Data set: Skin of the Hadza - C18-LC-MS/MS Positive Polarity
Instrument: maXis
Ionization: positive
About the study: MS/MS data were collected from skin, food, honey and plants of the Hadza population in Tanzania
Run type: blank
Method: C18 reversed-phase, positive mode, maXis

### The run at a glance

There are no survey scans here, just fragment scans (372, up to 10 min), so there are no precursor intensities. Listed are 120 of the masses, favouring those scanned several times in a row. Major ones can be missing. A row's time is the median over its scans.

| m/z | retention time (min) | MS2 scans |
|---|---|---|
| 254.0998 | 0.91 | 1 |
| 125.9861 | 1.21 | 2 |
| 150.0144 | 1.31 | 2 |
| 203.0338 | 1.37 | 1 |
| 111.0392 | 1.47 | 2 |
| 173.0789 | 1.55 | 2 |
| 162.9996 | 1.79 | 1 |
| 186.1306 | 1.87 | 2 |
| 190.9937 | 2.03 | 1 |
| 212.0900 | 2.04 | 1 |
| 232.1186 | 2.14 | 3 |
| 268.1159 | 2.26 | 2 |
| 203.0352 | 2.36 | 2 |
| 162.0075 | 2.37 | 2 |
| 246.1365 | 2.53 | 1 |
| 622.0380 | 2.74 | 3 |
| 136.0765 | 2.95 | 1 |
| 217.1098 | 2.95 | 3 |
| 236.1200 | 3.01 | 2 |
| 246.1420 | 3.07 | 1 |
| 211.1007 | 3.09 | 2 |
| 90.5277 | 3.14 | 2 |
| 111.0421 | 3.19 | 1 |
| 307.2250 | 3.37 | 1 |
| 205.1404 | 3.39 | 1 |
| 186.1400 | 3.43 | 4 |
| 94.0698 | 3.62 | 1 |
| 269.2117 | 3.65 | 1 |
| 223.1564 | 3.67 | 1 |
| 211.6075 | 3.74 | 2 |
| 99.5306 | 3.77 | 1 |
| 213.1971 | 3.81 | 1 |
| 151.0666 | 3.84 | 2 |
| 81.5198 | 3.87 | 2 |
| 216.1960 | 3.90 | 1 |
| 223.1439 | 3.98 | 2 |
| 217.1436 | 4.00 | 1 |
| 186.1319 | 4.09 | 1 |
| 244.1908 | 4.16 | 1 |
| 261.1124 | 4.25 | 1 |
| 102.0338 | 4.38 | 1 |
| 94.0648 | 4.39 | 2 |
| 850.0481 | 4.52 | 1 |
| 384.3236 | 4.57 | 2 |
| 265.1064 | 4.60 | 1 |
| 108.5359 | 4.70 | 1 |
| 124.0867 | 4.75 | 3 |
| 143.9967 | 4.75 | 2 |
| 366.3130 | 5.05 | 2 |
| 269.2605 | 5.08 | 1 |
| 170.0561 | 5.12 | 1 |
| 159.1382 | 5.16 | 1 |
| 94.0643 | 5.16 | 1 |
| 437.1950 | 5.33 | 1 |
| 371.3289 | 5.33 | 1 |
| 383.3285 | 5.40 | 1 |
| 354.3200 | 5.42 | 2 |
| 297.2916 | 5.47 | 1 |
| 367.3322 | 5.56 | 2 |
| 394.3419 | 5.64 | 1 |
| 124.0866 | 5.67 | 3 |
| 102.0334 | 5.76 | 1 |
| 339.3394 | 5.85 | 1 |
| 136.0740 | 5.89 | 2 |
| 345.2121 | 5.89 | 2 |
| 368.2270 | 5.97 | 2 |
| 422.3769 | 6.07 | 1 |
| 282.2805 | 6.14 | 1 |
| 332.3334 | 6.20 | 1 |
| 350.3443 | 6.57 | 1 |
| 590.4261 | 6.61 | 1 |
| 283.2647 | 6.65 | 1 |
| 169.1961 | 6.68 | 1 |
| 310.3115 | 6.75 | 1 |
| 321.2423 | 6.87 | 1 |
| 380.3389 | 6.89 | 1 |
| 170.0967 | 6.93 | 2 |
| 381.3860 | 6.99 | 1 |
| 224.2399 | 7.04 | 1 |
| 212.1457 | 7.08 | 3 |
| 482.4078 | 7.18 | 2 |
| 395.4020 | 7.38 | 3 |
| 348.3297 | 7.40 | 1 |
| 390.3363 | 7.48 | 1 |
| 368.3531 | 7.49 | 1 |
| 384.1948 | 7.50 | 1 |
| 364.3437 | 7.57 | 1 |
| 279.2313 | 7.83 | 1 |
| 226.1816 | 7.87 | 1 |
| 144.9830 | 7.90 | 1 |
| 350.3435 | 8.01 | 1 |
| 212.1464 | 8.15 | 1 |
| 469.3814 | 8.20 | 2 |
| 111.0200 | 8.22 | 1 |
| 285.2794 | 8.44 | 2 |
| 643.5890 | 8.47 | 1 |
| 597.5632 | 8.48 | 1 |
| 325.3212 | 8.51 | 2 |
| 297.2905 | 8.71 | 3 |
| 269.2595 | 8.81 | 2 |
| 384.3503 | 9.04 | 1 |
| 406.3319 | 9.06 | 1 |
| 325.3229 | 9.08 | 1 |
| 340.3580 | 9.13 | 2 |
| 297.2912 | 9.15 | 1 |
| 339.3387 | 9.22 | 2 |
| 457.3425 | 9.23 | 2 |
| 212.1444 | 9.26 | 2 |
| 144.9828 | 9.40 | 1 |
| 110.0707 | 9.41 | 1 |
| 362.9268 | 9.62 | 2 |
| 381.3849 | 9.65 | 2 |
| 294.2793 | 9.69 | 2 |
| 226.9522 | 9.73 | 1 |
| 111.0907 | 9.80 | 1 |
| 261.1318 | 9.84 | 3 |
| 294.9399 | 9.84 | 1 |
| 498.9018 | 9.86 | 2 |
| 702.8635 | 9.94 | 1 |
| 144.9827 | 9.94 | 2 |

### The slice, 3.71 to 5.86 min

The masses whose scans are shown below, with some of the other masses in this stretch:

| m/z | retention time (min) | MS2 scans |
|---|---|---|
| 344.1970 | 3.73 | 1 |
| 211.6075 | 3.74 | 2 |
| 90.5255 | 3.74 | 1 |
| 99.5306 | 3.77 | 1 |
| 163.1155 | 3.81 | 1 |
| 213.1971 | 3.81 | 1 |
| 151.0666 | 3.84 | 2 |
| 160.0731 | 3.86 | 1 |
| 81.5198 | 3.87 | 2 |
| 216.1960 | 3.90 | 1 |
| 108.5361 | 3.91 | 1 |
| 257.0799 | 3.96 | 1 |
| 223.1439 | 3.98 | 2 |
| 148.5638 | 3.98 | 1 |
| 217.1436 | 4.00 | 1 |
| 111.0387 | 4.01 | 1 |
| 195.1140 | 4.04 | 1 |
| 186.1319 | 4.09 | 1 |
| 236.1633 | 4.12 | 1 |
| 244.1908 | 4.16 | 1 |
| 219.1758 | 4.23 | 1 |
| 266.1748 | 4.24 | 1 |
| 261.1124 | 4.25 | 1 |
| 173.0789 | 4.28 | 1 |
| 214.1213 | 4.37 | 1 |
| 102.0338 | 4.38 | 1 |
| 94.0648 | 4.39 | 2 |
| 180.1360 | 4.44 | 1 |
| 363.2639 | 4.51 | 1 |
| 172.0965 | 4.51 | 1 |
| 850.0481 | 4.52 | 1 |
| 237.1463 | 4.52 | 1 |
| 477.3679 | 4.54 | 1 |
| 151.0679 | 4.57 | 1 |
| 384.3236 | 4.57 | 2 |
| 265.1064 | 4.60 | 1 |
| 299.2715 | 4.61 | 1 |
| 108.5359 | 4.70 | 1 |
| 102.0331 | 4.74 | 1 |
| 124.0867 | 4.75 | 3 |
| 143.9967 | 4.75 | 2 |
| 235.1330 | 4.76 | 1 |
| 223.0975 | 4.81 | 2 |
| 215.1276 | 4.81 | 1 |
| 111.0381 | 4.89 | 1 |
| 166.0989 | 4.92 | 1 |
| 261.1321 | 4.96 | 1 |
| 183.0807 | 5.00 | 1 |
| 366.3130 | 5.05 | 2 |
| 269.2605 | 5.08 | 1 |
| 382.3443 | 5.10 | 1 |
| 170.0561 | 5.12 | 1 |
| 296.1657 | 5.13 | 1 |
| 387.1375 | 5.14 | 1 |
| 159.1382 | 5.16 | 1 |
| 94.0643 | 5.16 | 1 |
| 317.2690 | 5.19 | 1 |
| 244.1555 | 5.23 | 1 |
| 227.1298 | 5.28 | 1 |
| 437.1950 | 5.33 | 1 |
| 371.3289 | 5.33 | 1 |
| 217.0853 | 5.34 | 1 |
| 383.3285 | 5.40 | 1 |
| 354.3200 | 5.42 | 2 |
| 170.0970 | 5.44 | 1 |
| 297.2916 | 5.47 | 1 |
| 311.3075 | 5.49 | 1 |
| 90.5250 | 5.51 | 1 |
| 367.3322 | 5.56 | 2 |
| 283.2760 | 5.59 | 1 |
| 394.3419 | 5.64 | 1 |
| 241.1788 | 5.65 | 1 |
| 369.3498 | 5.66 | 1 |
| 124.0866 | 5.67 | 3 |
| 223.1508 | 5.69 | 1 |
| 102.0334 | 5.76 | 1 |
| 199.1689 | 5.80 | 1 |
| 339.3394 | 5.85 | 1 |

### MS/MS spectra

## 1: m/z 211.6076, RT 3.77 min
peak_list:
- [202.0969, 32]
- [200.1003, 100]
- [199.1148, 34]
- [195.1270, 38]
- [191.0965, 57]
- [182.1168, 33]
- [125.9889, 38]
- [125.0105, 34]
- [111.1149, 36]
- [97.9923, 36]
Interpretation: Formula: undetermined. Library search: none.

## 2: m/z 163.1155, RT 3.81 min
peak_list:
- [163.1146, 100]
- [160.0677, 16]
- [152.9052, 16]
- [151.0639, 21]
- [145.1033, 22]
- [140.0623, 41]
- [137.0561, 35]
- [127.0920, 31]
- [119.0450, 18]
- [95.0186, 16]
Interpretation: Formula: undetermined. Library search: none.

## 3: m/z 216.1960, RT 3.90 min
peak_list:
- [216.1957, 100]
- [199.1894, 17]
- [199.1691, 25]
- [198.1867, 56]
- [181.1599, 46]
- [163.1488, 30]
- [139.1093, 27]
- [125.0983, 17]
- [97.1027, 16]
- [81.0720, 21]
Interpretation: Ion formula C12H26NO2+; adduct and structure open.

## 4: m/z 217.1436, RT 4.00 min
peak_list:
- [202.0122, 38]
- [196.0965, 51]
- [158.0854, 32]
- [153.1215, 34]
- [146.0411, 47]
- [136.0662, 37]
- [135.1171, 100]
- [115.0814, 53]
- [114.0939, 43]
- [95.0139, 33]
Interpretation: Ion C11H21O4+, likely [M+H]+ of C11H20O4; structure open. Some main peaks are unassigned, so the spectrum may be mixed.

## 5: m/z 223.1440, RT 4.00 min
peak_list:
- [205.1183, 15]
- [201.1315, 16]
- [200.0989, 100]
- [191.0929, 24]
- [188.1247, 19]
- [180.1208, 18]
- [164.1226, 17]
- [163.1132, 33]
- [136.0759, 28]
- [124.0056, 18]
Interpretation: Small ions: 163.1132 C11H15O+. Formula: undetermined. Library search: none.

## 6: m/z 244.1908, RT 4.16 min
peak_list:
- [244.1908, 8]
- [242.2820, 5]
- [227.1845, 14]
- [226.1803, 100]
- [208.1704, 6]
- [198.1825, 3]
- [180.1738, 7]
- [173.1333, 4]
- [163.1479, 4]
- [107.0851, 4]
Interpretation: Ion C13H26NO3+, likely [M+H]+ of C13H25NO3; structure open. Confidence 0.96.
Peaks:
- m/z 244.1908 C13H26NO3+ precursor
- m/z 226.1803 C13H24NO2+ (H2O lost)
- m/z 208.1704 C13H22NO+ (2 H2O lost)
- m/z 180.1738 C12H22N+ (CH2O2 + H2O lost)
- m/z 107.0851 C8H11+

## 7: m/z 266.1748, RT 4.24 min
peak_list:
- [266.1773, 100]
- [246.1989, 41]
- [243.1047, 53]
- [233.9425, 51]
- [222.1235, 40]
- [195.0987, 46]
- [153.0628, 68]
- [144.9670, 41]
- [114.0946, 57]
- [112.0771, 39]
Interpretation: Elutes with scan 6, and together they fit one molecule, C13H25NO3, as [M+H]+ there and [M+Na]+ here. Without that clue: Small ions: 112.0771 C6H10NO+. Formula: undetermined. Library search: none.

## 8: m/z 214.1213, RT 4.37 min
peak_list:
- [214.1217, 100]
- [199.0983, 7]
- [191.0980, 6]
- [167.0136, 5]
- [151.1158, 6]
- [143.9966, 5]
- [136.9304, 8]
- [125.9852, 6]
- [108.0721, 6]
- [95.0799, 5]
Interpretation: Ion formula C12H17NNaO+; adduct and structure open. Another ion of the same compound would help confirm this.

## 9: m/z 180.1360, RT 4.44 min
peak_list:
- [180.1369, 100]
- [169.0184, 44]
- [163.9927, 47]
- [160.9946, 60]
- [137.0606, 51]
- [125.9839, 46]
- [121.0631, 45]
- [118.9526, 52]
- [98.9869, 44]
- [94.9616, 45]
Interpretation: Ion formula probably C9H19NNaO+. Another ion of the same compound would help confirm this. Some main peaks are unassigned, so the spectrum may be mixed.

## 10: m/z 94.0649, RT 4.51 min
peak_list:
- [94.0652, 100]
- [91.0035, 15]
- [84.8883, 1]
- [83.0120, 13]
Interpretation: Ion formula probably C6H8N+.

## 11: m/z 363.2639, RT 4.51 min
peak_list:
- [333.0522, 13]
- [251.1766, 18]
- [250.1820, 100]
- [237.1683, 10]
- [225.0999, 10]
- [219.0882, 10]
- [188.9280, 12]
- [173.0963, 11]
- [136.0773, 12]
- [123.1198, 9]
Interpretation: Small ions: 136.0773 C8H10NO+. Formula candidates: C21H35N2O3+ 0.10. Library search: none.

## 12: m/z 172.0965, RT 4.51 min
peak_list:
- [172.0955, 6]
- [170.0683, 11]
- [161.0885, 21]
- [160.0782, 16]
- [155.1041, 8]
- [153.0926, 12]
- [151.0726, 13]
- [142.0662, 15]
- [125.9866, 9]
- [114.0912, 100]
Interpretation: Ion formula probably C8H14NO3+. Confidence 0.52.
Peaks:
- m/z 172.0955 C8H14NO3+ precursor
- m/z 114.0912 C6H12NO+ (C2H2O2 lost)

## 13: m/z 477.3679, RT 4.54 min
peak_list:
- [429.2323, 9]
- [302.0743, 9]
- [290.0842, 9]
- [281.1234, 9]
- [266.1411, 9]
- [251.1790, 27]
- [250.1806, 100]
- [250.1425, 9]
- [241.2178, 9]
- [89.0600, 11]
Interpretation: Small ions: 89.0600 C4H9O2+. Formula candidates: C28H49N2O4+ 0.12. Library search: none.

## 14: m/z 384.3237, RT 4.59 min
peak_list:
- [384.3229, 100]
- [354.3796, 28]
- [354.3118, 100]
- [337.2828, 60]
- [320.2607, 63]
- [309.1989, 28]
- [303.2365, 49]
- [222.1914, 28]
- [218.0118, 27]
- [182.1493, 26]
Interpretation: Precursor loses CH2O to 354.3118. Formula: undetermined. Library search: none.

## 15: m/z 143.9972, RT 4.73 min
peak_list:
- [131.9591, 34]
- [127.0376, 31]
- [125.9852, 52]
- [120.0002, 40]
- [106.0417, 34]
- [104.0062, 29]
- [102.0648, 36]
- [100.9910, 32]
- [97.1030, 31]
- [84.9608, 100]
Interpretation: Likely inorganic or metal-containing ion. A better scan would help confirm this. Confidence 0.64.

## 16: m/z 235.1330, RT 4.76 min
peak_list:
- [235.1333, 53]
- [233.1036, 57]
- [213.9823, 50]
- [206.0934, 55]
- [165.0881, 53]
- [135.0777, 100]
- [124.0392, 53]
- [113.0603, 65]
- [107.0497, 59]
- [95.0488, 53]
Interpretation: Ion formula probably C14H19O3+. Some main peaks are unassigned, so the spectrum may be mixed.

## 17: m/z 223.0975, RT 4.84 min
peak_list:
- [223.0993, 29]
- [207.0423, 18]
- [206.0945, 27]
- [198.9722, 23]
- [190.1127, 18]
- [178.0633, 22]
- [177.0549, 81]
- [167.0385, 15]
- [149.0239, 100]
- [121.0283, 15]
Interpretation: Ion C12H15O4+, likely [M+H]+ of C12H14O4; structure open. Confidence 0.91.
Peaks:
- m/z 223.0993 C12H15O4+ precursor
- m/z 177.0549 C10H9O3+ (C2H6O lost)
- m/z 149.0239 C8H5O3+ (C4H10O lost)
- m/z 121.0283 C7H5O2+
Possible structures for C12H14O4 [M+H]+ (probability):
- Diethyl phthalate, CCOC(=O)c1ccccc1C(=O)OCC (35%)
- 2,2-diethoxy-1-benzofuran-3-one, CCOC1(OCC)Oc2ccccc2C1=O (3%)
- Monobutyl phthalate, CCCCOC(=O)c1ccccc1C(=O)O (3%)
- none of these (59%)

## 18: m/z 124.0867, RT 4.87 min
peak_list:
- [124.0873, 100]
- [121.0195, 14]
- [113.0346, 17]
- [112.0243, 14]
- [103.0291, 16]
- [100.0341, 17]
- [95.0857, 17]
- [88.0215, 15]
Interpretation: Ion formula probably C6H10N3+. A better scan would help confirm this.

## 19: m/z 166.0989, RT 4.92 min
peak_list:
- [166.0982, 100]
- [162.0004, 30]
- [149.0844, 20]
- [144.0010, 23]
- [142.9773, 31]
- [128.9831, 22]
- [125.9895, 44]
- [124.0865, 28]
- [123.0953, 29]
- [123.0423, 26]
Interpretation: Ion formula probably C8H12N3O+. A better scan would help confirm this. Some main peaks are unassigned, so the spectrum may be mixed.

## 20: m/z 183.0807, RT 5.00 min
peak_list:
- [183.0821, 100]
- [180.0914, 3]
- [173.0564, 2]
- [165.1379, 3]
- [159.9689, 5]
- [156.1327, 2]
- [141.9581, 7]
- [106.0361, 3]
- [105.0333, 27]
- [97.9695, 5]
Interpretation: Tentatively Benzophenone, O=C(c1ccccc1)c1ccccc1 (C13H10O, [M+H]+). Confidence 0.57.
Peaks:
- m/z 183.0821 C13H11O+ precursor
- m/z 105.0333 C7H5O+ (C6H6 lost)
Possible structures for C13H10O [M+H]+ (probability):
- Benzophenone, O=C(c1ccccc1)c1ccccc1 (57%)
- none of these (43%)

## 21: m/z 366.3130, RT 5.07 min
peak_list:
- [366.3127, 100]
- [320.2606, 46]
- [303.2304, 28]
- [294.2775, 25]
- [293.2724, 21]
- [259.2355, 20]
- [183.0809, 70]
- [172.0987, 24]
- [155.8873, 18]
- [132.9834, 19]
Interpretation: Formula candidates: C21H40N3O2+ 0.16. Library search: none.

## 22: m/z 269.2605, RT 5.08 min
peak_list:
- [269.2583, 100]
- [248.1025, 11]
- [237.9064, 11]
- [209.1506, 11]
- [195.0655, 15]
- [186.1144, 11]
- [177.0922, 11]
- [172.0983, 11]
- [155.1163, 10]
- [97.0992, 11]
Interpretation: Formula: undetermined. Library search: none.

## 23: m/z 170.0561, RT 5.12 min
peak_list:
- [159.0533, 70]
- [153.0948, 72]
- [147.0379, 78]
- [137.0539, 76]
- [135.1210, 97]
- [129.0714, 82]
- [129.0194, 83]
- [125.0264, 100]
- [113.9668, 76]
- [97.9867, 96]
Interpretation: Formula: undetermined. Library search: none.

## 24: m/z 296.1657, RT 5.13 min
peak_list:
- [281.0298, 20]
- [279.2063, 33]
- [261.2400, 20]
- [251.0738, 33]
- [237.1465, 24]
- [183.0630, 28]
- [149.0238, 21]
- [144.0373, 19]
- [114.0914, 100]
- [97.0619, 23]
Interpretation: Ion formula probably C19H22NO2+. Some main peaks are unassigned, so the spectrum may be mixed.

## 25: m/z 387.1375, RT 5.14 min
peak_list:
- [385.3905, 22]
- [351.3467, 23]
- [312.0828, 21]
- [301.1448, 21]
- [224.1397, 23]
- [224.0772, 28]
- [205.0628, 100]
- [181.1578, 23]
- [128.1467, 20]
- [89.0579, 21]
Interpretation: Ion formula probably C26H20NaO2+. Another ion of the same compound would help confirm this. Some main peaks are unassigned, so the spectrum may be mixed.

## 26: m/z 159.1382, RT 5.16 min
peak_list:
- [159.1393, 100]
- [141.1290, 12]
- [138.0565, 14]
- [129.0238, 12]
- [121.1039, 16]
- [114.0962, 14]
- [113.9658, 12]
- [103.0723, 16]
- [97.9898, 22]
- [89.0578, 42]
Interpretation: Ion C9H19O2+, likely [M+H]+ of C9H18O2; structure open. Some main peaks are unassigned, so the spectrum may be mixed.

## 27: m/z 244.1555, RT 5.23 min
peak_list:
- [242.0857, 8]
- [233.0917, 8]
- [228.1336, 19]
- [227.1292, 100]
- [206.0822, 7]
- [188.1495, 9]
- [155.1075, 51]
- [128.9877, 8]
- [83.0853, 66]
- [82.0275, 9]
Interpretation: Ion formula C12H22NO4+; adduct and structure open. Confidence 0.93.
Peaks:
- m/z 227.1292 C12H19O4+ (NH3 lost)
- m/z 155.1075 C9H15O2+ (C3H7NO2 lost)
- m/z 83.0853 C6H11+
Possible structures for C12H18O4 [M+NH4]+ (probability):
- 1,6-Bis(acryloyloxy)hexane, C=CC(=O)OCCCCCCOC(=O)C=C (14%)
- none of these (86%)

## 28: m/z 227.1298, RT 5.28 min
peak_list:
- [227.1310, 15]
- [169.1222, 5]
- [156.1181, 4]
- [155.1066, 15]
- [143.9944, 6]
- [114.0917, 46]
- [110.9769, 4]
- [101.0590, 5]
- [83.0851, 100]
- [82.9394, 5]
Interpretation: Ion formula probably C12H19O4+. Confidence 0.58.
Peaks:
- m/z 227.1310 C12H19O4+ precursor
- m/z 169.1222 C10H17O2+ (C2H2O2 lost)
- m/z 155.1066 C9H15O2+ (C3H4O2 lost)
- m/z 101.0590 C5H9O2+
- m/z 83.0851 C6H11+
Possible structures for C12H18O4 [M+H]+ (probability):
- 1,6-Bis(acryloyloxy)hexane, C=CC(=O)OCCCCCCOC(=O)C=C (10%)
- (3-methyl-5-prop-2-enoyloxypentyl) prop-2-enoate, C=CC(=O)OCCC(C)CCOC(=O)C=C (4%)
- none of these (86%)

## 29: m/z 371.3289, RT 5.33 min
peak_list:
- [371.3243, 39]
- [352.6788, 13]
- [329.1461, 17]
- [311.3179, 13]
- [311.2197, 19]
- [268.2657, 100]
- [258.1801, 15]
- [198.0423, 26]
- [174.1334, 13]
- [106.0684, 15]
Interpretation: Formula candidates: C21H43N2O3+ 0.15. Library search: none.

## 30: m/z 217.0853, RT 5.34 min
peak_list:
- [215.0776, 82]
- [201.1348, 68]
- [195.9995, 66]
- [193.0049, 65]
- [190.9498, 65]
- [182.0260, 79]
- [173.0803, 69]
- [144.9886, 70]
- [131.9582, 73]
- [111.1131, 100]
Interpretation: Ion formula probably C11H14NaO3+. Another ion of the same compound would help confirm this. Some main peaks are unassigned, so the spectrum may be mixed.

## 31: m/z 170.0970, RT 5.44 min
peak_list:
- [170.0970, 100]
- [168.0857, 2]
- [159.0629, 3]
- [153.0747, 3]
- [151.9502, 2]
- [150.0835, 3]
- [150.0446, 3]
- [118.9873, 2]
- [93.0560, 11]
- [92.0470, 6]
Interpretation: Ion formula C12H12N+; adduct and structure open.

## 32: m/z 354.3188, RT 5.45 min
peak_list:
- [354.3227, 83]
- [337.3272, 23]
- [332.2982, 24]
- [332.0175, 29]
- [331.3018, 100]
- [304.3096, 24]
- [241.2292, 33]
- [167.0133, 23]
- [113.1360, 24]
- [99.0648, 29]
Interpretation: Formula: undetermined. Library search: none.

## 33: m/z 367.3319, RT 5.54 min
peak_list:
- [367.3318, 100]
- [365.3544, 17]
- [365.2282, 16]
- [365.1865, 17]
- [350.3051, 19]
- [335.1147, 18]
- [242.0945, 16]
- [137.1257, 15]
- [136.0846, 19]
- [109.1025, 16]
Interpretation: Ion formula probably C22H43N2O2+. The call may need more than this one scan. Some main peaks are unassigned, so the spectrum may be mixed.

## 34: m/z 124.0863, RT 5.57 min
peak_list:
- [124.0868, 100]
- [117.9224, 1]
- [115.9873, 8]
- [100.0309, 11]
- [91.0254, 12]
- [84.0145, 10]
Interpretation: Ion formula probably C6H10N3+. A better scan would help confirm this.

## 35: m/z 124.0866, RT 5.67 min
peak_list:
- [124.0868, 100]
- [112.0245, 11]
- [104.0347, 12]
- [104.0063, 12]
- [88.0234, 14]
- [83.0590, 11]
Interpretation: Ion formula probably C6H10N3+. A better scan would help confirm this.

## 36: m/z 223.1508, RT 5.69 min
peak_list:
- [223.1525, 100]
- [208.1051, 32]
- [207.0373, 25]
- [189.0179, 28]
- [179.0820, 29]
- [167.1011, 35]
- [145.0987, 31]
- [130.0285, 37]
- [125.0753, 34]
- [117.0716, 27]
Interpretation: Formula: undetermined. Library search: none.

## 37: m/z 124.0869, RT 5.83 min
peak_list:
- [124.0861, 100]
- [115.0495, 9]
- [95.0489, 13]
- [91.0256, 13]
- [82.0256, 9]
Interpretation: Ion formula probably C6H10N3+.

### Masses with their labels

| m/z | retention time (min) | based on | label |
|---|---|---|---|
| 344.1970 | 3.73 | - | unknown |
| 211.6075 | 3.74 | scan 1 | unknown |
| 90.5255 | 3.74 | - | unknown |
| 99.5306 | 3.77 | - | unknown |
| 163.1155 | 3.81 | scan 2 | unknown |
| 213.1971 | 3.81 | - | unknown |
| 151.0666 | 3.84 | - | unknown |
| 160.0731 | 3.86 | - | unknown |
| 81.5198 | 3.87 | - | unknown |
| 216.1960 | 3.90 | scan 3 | probably C12H26NO2+ |
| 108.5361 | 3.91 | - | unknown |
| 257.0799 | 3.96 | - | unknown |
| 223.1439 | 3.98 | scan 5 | unknown |
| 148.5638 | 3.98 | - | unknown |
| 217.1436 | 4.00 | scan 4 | probably C11H20O4 [M+H]+ (the spectrum may be mixed) |
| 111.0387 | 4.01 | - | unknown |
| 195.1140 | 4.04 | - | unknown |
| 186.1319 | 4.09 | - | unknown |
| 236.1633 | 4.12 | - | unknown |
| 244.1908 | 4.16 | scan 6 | probably C13H25NO3 [M+H]+ |
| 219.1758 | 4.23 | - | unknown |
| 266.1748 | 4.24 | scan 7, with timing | probably [M+Na]+ of the molecule that gives 244.1908 (C13H25NO3) |
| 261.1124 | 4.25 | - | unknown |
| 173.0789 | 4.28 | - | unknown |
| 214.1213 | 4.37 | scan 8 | probably C12H17NNaO+ |
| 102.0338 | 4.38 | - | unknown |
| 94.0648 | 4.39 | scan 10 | tentatively C6H8N+ |
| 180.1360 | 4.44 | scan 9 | tentatively C9H19NNaO+ (the spectrum may be mixed) |
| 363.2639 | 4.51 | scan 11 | unknown |
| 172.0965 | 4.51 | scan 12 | tentatively C8H14NO3+ |
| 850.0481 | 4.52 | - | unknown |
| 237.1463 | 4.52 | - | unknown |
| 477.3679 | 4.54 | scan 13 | unknown |
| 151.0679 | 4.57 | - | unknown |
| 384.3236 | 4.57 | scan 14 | unknown |
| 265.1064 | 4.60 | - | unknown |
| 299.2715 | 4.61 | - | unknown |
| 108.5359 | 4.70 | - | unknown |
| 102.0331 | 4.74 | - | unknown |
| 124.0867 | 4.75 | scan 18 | tentatively C6H10N3+ |
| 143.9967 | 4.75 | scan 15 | probably an inorganic or metal-containing ion |
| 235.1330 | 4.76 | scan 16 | tentatively C14H19O3+ (the spectrum may be mixed) |
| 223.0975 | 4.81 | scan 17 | probably C12H14O4 [M+H]+ |
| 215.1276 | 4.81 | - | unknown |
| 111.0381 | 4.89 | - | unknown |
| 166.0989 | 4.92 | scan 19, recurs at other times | tentatively C8H12N3O+ (the spectrum may be mixed) (perhaps background, or a peak's tail) |
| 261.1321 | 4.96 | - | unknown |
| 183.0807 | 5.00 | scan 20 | tentatively Benzophenone, C13H10O [M+H]+, usually a lab contaminant |
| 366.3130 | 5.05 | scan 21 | unknown |
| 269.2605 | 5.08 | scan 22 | unknown |
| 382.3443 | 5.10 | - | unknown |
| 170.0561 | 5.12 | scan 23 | unknown |
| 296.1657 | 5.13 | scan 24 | tentatively C19H22NO2+ (the spectrum may be mixed) |
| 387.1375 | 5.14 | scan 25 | tentatively C26H20NaO2+ (the spectrum may be mixed) |
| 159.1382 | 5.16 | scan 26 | probably C9H18O2 [M+H]+ (the spectrum may be mixed) |
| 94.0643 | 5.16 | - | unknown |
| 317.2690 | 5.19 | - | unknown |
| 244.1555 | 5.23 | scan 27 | C12H22NO4+ |
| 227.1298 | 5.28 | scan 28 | tentatively C12H19O4+ |
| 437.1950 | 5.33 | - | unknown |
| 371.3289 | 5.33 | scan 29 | unknown |
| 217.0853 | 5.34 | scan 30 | tentatively C11H14NaO3+ (the spectrum may be mixed) |
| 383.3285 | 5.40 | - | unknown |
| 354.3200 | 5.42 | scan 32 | unknown |
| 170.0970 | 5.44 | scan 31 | probably C12H12N+ |
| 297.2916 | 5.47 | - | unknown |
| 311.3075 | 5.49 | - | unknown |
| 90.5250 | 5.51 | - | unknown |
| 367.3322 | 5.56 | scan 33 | tentatively C22H43N2O2+ (the spectrum may be mixed) |
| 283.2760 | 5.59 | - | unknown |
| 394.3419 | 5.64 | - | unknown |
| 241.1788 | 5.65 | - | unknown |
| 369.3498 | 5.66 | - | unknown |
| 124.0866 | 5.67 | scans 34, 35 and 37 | tentatively C6H10N3+ |
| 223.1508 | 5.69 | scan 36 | unknown |
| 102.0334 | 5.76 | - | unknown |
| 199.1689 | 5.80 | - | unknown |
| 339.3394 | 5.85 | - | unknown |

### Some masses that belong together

- At 4.16 min, 2 masses probably come from one molecule, C13H25NO3: 244.1908 [M+H]+ and 266.1748 [M+Na]+.